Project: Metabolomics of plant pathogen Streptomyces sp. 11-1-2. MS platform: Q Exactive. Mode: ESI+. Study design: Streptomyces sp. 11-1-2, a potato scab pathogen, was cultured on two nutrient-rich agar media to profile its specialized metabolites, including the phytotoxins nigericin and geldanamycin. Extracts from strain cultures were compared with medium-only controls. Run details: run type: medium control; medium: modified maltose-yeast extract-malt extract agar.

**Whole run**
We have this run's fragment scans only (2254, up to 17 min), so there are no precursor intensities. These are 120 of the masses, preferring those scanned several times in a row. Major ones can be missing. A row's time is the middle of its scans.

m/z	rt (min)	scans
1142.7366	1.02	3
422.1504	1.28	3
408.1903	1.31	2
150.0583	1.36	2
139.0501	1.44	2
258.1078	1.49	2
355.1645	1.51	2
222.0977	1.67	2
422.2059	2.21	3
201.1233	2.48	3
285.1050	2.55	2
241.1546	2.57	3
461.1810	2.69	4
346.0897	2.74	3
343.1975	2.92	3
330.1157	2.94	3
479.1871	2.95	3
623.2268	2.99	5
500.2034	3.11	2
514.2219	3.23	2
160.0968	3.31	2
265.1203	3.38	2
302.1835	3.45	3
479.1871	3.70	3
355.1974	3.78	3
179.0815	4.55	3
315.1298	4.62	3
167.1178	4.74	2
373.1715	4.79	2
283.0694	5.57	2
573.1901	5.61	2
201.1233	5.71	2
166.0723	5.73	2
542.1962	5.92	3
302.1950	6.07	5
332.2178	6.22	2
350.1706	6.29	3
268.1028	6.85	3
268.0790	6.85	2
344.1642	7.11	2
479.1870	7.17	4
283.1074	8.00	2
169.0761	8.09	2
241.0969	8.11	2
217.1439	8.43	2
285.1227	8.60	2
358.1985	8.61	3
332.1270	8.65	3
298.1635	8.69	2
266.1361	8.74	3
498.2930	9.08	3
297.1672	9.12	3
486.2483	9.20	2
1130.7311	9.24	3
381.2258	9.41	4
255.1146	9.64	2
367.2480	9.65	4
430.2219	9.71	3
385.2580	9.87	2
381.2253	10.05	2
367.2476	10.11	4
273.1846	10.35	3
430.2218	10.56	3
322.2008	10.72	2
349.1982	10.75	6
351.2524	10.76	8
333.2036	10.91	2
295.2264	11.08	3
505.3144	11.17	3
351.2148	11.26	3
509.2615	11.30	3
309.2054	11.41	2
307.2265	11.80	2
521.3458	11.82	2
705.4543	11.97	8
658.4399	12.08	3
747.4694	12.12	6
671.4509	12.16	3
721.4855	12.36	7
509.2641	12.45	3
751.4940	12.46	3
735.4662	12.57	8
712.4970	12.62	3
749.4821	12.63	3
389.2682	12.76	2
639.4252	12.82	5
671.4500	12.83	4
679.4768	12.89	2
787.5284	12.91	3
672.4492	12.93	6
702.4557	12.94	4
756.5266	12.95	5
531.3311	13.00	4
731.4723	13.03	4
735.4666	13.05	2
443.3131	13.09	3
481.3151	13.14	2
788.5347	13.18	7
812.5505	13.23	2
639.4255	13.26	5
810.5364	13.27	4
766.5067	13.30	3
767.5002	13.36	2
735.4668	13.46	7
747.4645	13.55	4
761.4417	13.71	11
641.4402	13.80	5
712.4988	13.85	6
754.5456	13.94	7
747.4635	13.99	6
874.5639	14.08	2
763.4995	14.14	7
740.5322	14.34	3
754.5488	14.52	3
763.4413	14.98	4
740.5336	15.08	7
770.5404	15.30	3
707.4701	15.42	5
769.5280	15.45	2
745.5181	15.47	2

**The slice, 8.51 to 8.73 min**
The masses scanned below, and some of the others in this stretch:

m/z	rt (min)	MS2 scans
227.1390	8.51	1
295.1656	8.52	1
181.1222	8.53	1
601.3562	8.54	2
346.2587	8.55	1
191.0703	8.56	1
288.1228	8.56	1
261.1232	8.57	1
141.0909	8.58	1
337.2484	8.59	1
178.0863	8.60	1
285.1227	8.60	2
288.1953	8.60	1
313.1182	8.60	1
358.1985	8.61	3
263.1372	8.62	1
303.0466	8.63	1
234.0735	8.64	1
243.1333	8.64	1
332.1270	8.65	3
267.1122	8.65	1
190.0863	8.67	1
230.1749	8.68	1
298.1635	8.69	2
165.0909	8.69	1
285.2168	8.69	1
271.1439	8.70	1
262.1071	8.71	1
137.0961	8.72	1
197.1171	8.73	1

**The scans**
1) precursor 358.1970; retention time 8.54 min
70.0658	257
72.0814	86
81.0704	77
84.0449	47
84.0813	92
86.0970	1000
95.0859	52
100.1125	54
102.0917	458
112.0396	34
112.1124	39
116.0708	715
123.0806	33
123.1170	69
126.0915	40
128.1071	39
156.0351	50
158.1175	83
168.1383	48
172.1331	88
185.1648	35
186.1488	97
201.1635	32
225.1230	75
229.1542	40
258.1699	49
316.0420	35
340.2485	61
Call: Ion C16H28N3O6+, likely [M+H]+ of C16H27N3O6; structure open. Estimated probability 0.83.
Fragment ions: 70.0658 C4H8N+; 72.0814 C4H10N+; 81.0704 C6H9+; 84.0449 C4H6NO+; 84.0813 C5H10N+; 86.0970 C5H12N+; 95.0859 C7H11+; 100.1125 C6H14N+; 102.0917 C5H12NO+; 116.0708 C5H10NO2+; 123.1170 C9H15+; 126.0915 C7H12NO+; 158.1175 C8H16NO2+; 168.1383 C10H18NO+; 172.1331 C9H18NO2+; 186.1488 C10H20NO2+; 225.1230 C11H17N2O3+; 258.1699 C13H24NO4+

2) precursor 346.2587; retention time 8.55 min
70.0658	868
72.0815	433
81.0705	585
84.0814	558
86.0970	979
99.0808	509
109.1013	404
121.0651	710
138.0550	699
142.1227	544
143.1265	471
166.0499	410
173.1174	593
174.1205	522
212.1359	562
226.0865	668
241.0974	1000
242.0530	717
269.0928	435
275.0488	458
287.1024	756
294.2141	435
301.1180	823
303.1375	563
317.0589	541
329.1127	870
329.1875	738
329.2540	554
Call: Tentative composition C18H36NO5+. Estimated probability 0.61.
Fragment ions: 81.0705 C6H9+; 99.0808 C6H11O+; 109.1013 C8H13+; 121.0651 C8H9O+; 173.1174 C9H17O3+

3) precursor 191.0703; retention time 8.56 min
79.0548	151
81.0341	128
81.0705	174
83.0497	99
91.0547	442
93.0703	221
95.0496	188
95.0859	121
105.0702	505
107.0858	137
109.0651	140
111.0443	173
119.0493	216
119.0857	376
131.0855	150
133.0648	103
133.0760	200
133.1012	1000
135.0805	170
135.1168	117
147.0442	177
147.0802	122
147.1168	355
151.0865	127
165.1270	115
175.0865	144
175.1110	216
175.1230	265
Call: The ion is C11H11O3+. Estimated probability 1.00.
Fragment ions: 79.0548 C6H7+; 81.0341 C5H5O+; 83.0497 C5H7O+; 91.0547 C7H7+; 93.0703 C7H9+; 95.0496 C6H7O+; 105.0702 C8H9+; 107.0858 C8H11+; 109.0651 C7H9O+; 111.0443 C6H7O2+; 119.0493 C8H7O+; 119.0857 C9H11+; 133.0648 C9H9O+; 135.0805 C9H11O+; 147.0442 C9H7O2+; 147.0802 C10H11O+

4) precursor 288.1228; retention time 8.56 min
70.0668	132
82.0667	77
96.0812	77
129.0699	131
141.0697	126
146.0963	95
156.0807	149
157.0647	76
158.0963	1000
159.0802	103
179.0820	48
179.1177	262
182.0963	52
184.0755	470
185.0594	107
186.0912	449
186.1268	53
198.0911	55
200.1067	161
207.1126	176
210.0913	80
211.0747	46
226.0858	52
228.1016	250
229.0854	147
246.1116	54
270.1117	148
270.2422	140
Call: Formula only (level 4): C16H17NO4, [M+H]+.
Fragment ions: 96.0812 C6H10N+; 129.0699 C10H9+; 141.0697 C11H9+; 146.0963 C10H12N+; 156.0807 C11H10N+; 157.0647 C11H9O+; 158.0963 C11H12N+; 159.0802 C11H11O+; 182.0963 C13H12N+; 184.0755 C12H10NO+; 185.0594 C12H9O2+; 186.0912 C12H12NO+; 198.0911 C13H12NO+; 200.1067 C13H14NO+; 210.0913 C14H12NO+; 211.0747 C14H11O2+; 226.0858 C14H12NO2+; 228.1016 C14H14NO2+; 229.0854 C14H13O3+

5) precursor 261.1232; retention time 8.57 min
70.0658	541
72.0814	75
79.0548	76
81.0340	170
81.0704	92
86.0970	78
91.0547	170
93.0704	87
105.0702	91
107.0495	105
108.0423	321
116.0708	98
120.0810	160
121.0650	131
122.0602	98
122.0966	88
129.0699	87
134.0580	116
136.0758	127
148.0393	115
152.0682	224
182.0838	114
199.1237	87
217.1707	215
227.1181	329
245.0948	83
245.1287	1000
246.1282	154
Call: Ion C14H17N2O3+, likely [M+H]+ of C14H16N2O3; structure open.

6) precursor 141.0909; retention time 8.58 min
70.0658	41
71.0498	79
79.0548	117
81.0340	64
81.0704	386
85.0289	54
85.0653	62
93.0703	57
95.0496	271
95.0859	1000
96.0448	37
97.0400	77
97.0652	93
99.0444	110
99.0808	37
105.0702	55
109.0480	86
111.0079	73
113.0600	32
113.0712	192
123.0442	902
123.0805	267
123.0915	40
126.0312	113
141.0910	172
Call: Ion C8H13O2+, likely [M+H]+ of C8H12O2; structure open. Estimated probability 0.91.
Fragment ions: 71.0498 C4H7O+; 79.0548 C6H7+; 81.0340 C5H5O+; 81.0704 C6H9+; 85.0289 C4H5O2+; 85.0653 C5H9O+; 93.0703 C7H9+; 95.0496 C6H7O+; 95.0859 C7H11+; 97.0652 C6H9O+; 99.0444 C5H7O2+; 105.0702 C8H9+; 123.0805 C8H11O+; 141.0910 C8H13O2+ precursor

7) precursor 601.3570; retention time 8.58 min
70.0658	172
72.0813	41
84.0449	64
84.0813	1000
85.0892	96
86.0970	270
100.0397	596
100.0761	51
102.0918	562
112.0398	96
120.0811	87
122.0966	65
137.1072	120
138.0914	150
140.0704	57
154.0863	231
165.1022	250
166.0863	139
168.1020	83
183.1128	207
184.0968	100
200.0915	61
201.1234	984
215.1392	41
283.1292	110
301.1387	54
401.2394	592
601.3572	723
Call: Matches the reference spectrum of deferrioxamine E. Formula C27H48N6O9, ion [M+H]+, structure O=C1CCC(=O)N(O)CCCCCNC(=O)CCC(=O)N(O)CCCCCNC(=O)CCC(=O)N(O)CCCCCN1.
Fragment ions: 70.0658 C4H8N+; 84.0449 C4H6NO+; 84.0813 C5H10N+; 86.0970 C5H12N+; 100.0397 C4H6NO2+; 102.0918 C5H12NO+; 112.0398 C5H6NO2+; 120.0811 C8H10N+; 122.0966 C8H12N+; 137.1072 C8H13N2+; 138.0914 C8H12NO+; 140.0704 C7H10NO2+; 154.0863 C8H12NO2+; 165.1022 C9H13N2O+; 166.0863 C9H12NO2+; 168.1020 C9H14NO2+; 183.1128 C9H15N2O2+; 184.0968 C9H14NO3+; 201.1234 C9H17N2O3+; 283.1292 C13H19N2O5+; 401.2394 C18H33N4O6+; 601.3572 C27H49N6O9+ precursor

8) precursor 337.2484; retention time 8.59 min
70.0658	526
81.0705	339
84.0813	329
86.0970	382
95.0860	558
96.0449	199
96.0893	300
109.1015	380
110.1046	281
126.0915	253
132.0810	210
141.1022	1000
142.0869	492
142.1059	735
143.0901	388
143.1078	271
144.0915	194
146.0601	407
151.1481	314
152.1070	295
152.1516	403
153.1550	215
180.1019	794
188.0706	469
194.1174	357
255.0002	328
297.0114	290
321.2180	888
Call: Formula candidates: C19H33N2O3+, score 0.55. The first would be C19H32N2O3 as [M+H]+. Assuming C19H33N2O3+: assigned ions: 321.2180 C18H29N2O3+, 194.1174 C11H16NO2+, 180.1019 C10H14NO2+, 152.1070 C9H14NO+, 151.1481 C11H19+, 146.0601 C9H8NO+, 142.0869 C7H12NO2+, 141.1022 C7H13N2O+, 132.0810 C9H10N+, 126.0915 C7H12NO+, 109.1015 C8H13+, 96.0449 C5H6NO+, 95.0860 C7H11+, 86.0970 C5H12N+, 84.0813 C5H10N+, 81.0705 C6H9+, 70.0658 C4H8N+. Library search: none.

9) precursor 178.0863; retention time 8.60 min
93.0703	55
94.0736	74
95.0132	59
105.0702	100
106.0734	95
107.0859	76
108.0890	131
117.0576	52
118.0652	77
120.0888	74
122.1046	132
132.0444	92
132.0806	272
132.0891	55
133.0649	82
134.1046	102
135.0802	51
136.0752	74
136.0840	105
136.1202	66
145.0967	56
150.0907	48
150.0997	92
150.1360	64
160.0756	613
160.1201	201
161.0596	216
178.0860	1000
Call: The ion is C10H12NO2+. Estimated probability 0.98.
Fragment ions: 93.0703 C7H9+; 95.0132 C5H3O2+; 105.0702 C8H9+; 107.0859 C8H11+; 118.0652 C8H8N+; 132.0444 C8H6NO+; 132.0806 C9H10N+; 133.0649 C9H9O+; 135.0802 C9H11O+; 136.0752 C8H10NO+; 150.0907 C9H12NO+; 160.0756 C10H10NO+; 161.0596 C10H9O2+; 178.0860 C10H12NO2+ precursor
Chance of each structure for C10H11NO2 [M+H]+: 1,2-Dehydrosalsolinol, CC1=NCCc2cc(O)c(O)cc21: 0.05; 4-hydroxy-6-methyl-3,4-dihydro-2H-isoquinolin-1-one, Cc1ccc2c(c1)C(O)CNC2=O: 0.04; 4-hydroxy-7-methyl-3,4-dihydro-2H-isoquinolin-1-one, Cc1ccc2c(c1)C(=O)NCC2O: 0.04; other: 0.87

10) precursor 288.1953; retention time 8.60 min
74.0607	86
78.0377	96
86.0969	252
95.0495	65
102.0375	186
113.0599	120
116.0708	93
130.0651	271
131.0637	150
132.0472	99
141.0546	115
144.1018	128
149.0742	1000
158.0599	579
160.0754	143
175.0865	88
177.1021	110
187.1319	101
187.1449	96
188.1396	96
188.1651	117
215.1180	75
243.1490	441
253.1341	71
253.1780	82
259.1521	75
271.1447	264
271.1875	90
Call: By mass alone: 160.0754 C10H10NO+, 158.0599 C10H8NO+, 144.1018 C7H14NO2+, 130.0651 C9H8N+, 116.0708 C5H10NO2+, 113.0599 C6H9O2+, 95.0495 C6H7O+, 86.0969 C5H12N+. No formula scored well. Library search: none.

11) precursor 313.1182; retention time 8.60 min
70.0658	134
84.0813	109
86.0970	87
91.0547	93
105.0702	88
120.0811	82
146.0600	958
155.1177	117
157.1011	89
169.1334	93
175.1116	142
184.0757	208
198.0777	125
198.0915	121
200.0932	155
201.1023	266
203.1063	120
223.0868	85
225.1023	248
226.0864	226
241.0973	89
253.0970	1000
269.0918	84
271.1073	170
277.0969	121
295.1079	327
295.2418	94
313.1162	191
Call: Ion C17H17N2O4+, likely [M+H]+ of C17H16N2O4; structure open. Estimated probability 0.74.
Fragment ions: 70.0658 C4H8N+; 84.0813 C5H10N+; 91.0547 C7H7+; 105.0702 C8H9+; 120.0811 C8H10N+; 146.0600 C9H8NO+; 157.1011 C12H13+; 184.0757 C12H10NO+; 198.0915 C13H12NO+; 201.1023 C12H13N2O+; 203.1063 C13H15O2+; 223.0868 C14H11N2O+; 225.1023 C14H13N2O+; 226.0864 C14H12NO2+; 241.0973 C14H13N2O2+; 253.0970 C15H13N2O2+; 269.0918 C15H13N2O3+; 271.1073 C15H15N2O3+; 277.0969 C17H13N2O2+; 295.1079 C17H15N2O3+; 313.1162 C17H17N2O4+ precursor

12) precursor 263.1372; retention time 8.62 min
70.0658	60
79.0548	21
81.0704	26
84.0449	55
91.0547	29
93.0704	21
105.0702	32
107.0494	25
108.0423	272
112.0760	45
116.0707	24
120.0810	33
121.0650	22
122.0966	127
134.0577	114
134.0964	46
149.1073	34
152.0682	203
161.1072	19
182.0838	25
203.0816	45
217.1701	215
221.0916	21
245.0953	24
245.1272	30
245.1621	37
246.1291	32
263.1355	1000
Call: Precursor loses H2O to 245.1272. By mass alone: 161.1072 C10H13N2+, 149.1073 C9H13N2+, 134.0964 C9H12N+, 122.0966 C8H12N+, 121.0650 C8H9O+, 120.0810 C8H10N+, 116.0707 C5H10NO2+, 112.0760 C6H10NO+, 107.0494 C7H7O+, 105.0702 C8H9+, 93.0704 C7H9+, 91.0547 C7H7+, 84.0449 C4H6NO+, 81.0704 C6H9+, 79.0548 C6H7+. No formula scored well. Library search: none.

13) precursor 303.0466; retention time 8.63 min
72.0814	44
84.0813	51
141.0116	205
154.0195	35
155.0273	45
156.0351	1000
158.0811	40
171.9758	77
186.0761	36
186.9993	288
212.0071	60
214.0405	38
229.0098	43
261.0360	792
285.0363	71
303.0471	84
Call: Ion C11H15N2O4S2+, likely [M+H]+ of C11H14N2O4S2; structure open. Estimated probability 0.98.
Fragment ions: 72.0814 C4H10N+; 84.0813 C5H10N+; 141.0116 C5H5N2OS+; 155.0273 C6H7N2OS+; 156.0351 C6H8N2OS+•; 158.0811 C7H12NO3+; 186.9993 C6H7N2OS2+; 229.0098 C8H9N2O2S2+; 261.0360 C9H13N2O3S2+; 285.0363 C11H13N2O3S2+; 303.0471 C11H15N2O4S2+ precursor

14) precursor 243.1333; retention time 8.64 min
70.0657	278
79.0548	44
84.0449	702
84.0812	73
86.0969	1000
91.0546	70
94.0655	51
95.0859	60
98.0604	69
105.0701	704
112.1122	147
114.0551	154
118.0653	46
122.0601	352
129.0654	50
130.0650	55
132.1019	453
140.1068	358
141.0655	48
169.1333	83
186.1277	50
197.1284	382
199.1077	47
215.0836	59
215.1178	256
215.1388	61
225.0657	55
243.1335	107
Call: Tentative composition C11H19N2O4+. This scan alone may not settle the call. Estimated probability 0.85.
Fragment ions: 70.0657 C4H8N+; 79.0548 C6H7+; 84.0449 C4H6NO+; 84.0812 C5H10N+; 86.0969 C5H12N+; 91.0546 C7H7+; 94.0655 C6H8N+; 95.0859 C7H11+; 98.0604 C5H8NO+; 105.0701 C8H9+; 112.1122 C7H14N+; 114.0551 C5H8NO2+; 118.0653 C8H8N+; 122.0601 C7H8NO+; 129.0654 C5H9N2O2+; 130.0650 C9H8N+; 132.1019 C6H14NO2+; 140.1068 C8H14NO+; 141.0655 C6H9N2O2+; 169.1333 C9H17N2O+; 197.1284 C10H17N2O2+; 199.1077 C9H15N2O3+; 215.1388 C10H19N2O3+; 243.1335 C11H19N2O4+ precursor

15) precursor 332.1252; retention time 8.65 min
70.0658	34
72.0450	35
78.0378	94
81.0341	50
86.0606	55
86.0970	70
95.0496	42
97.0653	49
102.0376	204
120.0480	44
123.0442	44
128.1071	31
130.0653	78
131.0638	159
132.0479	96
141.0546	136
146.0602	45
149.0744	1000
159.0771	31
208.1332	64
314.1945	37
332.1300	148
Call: By mass alone: 141.0546 C7H9O3+, 130.0653 C9H8N+, 86.0970 C5H12N+, 86.0606 C4H8NO+, 81.0341 C5H5O+. No formula scored well. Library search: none.

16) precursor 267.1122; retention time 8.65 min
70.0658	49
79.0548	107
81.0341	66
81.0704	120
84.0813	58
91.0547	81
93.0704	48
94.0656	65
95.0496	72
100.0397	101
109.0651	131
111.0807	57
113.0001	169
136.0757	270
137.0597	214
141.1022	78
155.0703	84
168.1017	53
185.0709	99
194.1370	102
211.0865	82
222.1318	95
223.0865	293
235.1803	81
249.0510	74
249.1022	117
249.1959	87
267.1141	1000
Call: Tentative composition C16H15N2O2+. Another ion of the same compound would help confirm this. Estimated probability 0.57.
Fragment ions: 70.0658 C4H8N+; 79.0548 C6H7+; 81.0341 C5H5O+; 81.0704 C6H9+; 91.0547 C7H7+; 93.0704 C7H9+; 94.0656 C6H8N+; 95.0496 C6H7O+; 100.0397 C4H6NO2+; 109.0651 C7H9O+; 136.0757 C8H10NO+; 137.0597 C8H9O2+; 185.0709 C11H9N2O+; 211.0865 C13H11N2O+; 223.0865 C14H11N2O+; 249.1022 C16H13N2O+; 267.1141 C16H15N2O2+ precursor

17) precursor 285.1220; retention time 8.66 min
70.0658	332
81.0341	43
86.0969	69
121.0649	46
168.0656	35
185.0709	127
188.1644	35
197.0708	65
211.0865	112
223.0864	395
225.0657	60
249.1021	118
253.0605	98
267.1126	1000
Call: Ion C16H17N2O3+, likely [M+H]+ of C16H16N2O3; structure open. Estimated probability 0.70.
Fragment ions: 70.0658 C4H8N+; 81.0341 C5H5O+; 121.0649 C8H9O+; 185.0709 C11H9N2O+; 197.0708 C12H9N2O+; 211.0865 C13H11N2O+; 223.0864 C14H11N2O+; 225.0657 C13H9N2O2+; 249.1021 C16H13N2O+; 267.1126 C16H15N2O2+

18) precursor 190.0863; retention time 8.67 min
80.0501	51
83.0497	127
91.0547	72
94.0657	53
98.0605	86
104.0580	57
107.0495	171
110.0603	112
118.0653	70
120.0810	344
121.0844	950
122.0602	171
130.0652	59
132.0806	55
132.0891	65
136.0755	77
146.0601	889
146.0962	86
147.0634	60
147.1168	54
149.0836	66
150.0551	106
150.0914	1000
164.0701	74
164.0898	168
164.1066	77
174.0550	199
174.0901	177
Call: The ion is C11H12NO2+. Estimated probability 1.00.
Fragment ions: 80.0501 C5H6N+; 83.0497 C5H7O+; 91.0547 C7H7+; 94.0657 C6H8N+; 98.0605 C5H8NO+; 107.0495 C7H7O+; 110.0603 C6H8NO+; 118.0653 C8H8N+; 120.0810 C8H10N+; 122.0602 C7H8NO+; 130.0652 C9H8N+; 132.0806 C9H10N+; 136.0755 C8H10NO+; 146.0601 C9H8NO+; 146.0962 C10H12N+; 150.0551 C8H8NO2+; 164.0701 C9H10NO2+; 174.0550 C10H8NO2+

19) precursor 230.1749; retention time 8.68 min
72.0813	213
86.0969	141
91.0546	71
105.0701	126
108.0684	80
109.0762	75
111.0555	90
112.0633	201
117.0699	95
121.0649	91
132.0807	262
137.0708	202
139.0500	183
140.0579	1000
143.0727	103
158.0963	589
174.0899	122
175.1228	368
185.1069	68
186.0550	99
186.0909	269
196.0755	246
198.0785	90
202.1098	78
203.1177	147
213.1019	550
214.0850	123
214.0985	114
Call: By mass alone: 86.0969 C5H12N+, 72.0813 C4H10N+. No formula scored well. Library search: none.

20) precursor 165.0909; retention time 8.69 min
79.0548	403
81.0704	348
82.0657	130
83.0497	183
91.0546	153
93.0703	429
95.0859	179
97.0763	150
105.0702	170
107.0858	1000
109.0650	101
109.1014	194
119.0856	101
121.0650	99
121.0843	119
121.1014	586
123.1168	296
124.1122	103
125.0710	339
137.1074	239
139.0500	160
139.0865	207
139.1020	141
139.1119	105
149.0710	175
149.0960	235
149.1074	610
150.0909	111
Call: The ion is C10H13O2+. Estimated probability 1.00.
Fragment ions: 79.0548 C6H7+; 81.0704 C6H9+; 83.0497 C5H7O+; 91.0546 C7H7+; 93.0703 C7H9+; 95.0859 C7H11+; 105.0702 C8H9+; 107.0858 C8H11+; 109.0650 C7H9O+; 109.1014 C8H13+; 119.0856 C9H11+; 121.0650 C8H9O+; 121.1014 C9H13+

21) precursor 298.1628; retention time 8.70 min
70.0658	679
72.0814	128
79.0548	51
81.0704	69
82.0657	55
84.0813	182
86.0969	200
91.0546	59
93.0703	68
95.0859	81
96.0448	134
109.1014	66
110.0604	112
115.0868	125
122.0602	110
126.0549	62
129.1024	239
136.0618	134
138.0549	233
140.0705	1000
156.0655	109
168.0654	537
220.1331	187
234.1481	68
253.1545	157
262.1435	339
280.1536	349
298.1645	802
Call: Precursor loses H2O to 280.1536. By mass alone: 136.0618 C5H6N5+, 129.1024 C6H13N2O+, 115.0868 C5H11N2O+, 109.1014 C8H13+, 96.0448 C5H6NO+, 95.0859 C7H11+, 93.0703 C7H9+, 91.0546 C7H7+, 86.0969 C5H12N+, 84.0813 C5H10N+, 82.0657 C5H8N+, 81.0704 C6H9+, 79.0548 C6H7+. No formula scored well. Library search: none.

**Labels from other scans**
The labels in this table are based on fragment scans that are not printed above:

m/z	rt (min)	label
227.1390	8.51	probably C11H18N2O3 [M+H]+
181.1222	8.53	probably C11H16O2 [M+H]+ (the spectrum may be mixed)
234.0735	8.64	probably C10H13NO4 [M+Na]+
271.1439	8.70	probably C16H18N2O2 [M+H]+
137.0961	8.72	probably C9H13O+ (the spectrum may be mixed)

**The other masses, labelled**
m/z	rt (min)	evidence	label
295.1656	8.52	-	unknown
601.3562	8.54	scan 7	putatively deferrioxamine E, C27H48N6O9 [M+H]+
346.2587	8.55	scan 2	tentatively C18H36NO5+
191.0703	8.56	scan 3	C11H11O3+
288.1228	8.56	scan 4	probably C16H17NO4 [M+H]+
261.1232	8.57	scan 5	probably C14H16N2O3 [M+H]+
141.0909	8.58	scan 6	probably C8H12O2 [M+H]+
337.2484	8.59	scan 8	unknown
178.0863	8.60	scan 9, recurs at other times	C10H12NO2+ (perhaps background, or a peak's tail)
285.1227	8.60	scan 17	probably C16H16N2O3 [M+H]+
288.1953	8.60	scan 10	unknown
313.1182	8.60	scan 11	probably C17H16N2O4 [M+H]+
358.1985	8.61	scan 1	probably C16H27N3O6 [M+H]+
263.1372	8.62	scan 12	unknown
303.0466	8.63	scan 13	probably C11H14N2O4S2 [M+H]+
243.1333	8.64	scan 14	tentatively C11H19N2O4+
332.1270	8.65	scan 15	unknown
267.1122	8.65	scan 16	tentatively C16H15N2O2+
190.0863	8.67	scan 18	C11H12NO2+
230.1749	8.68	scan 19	unknown
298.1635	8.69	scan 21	unknown
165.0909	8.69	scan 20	C10H13O2+
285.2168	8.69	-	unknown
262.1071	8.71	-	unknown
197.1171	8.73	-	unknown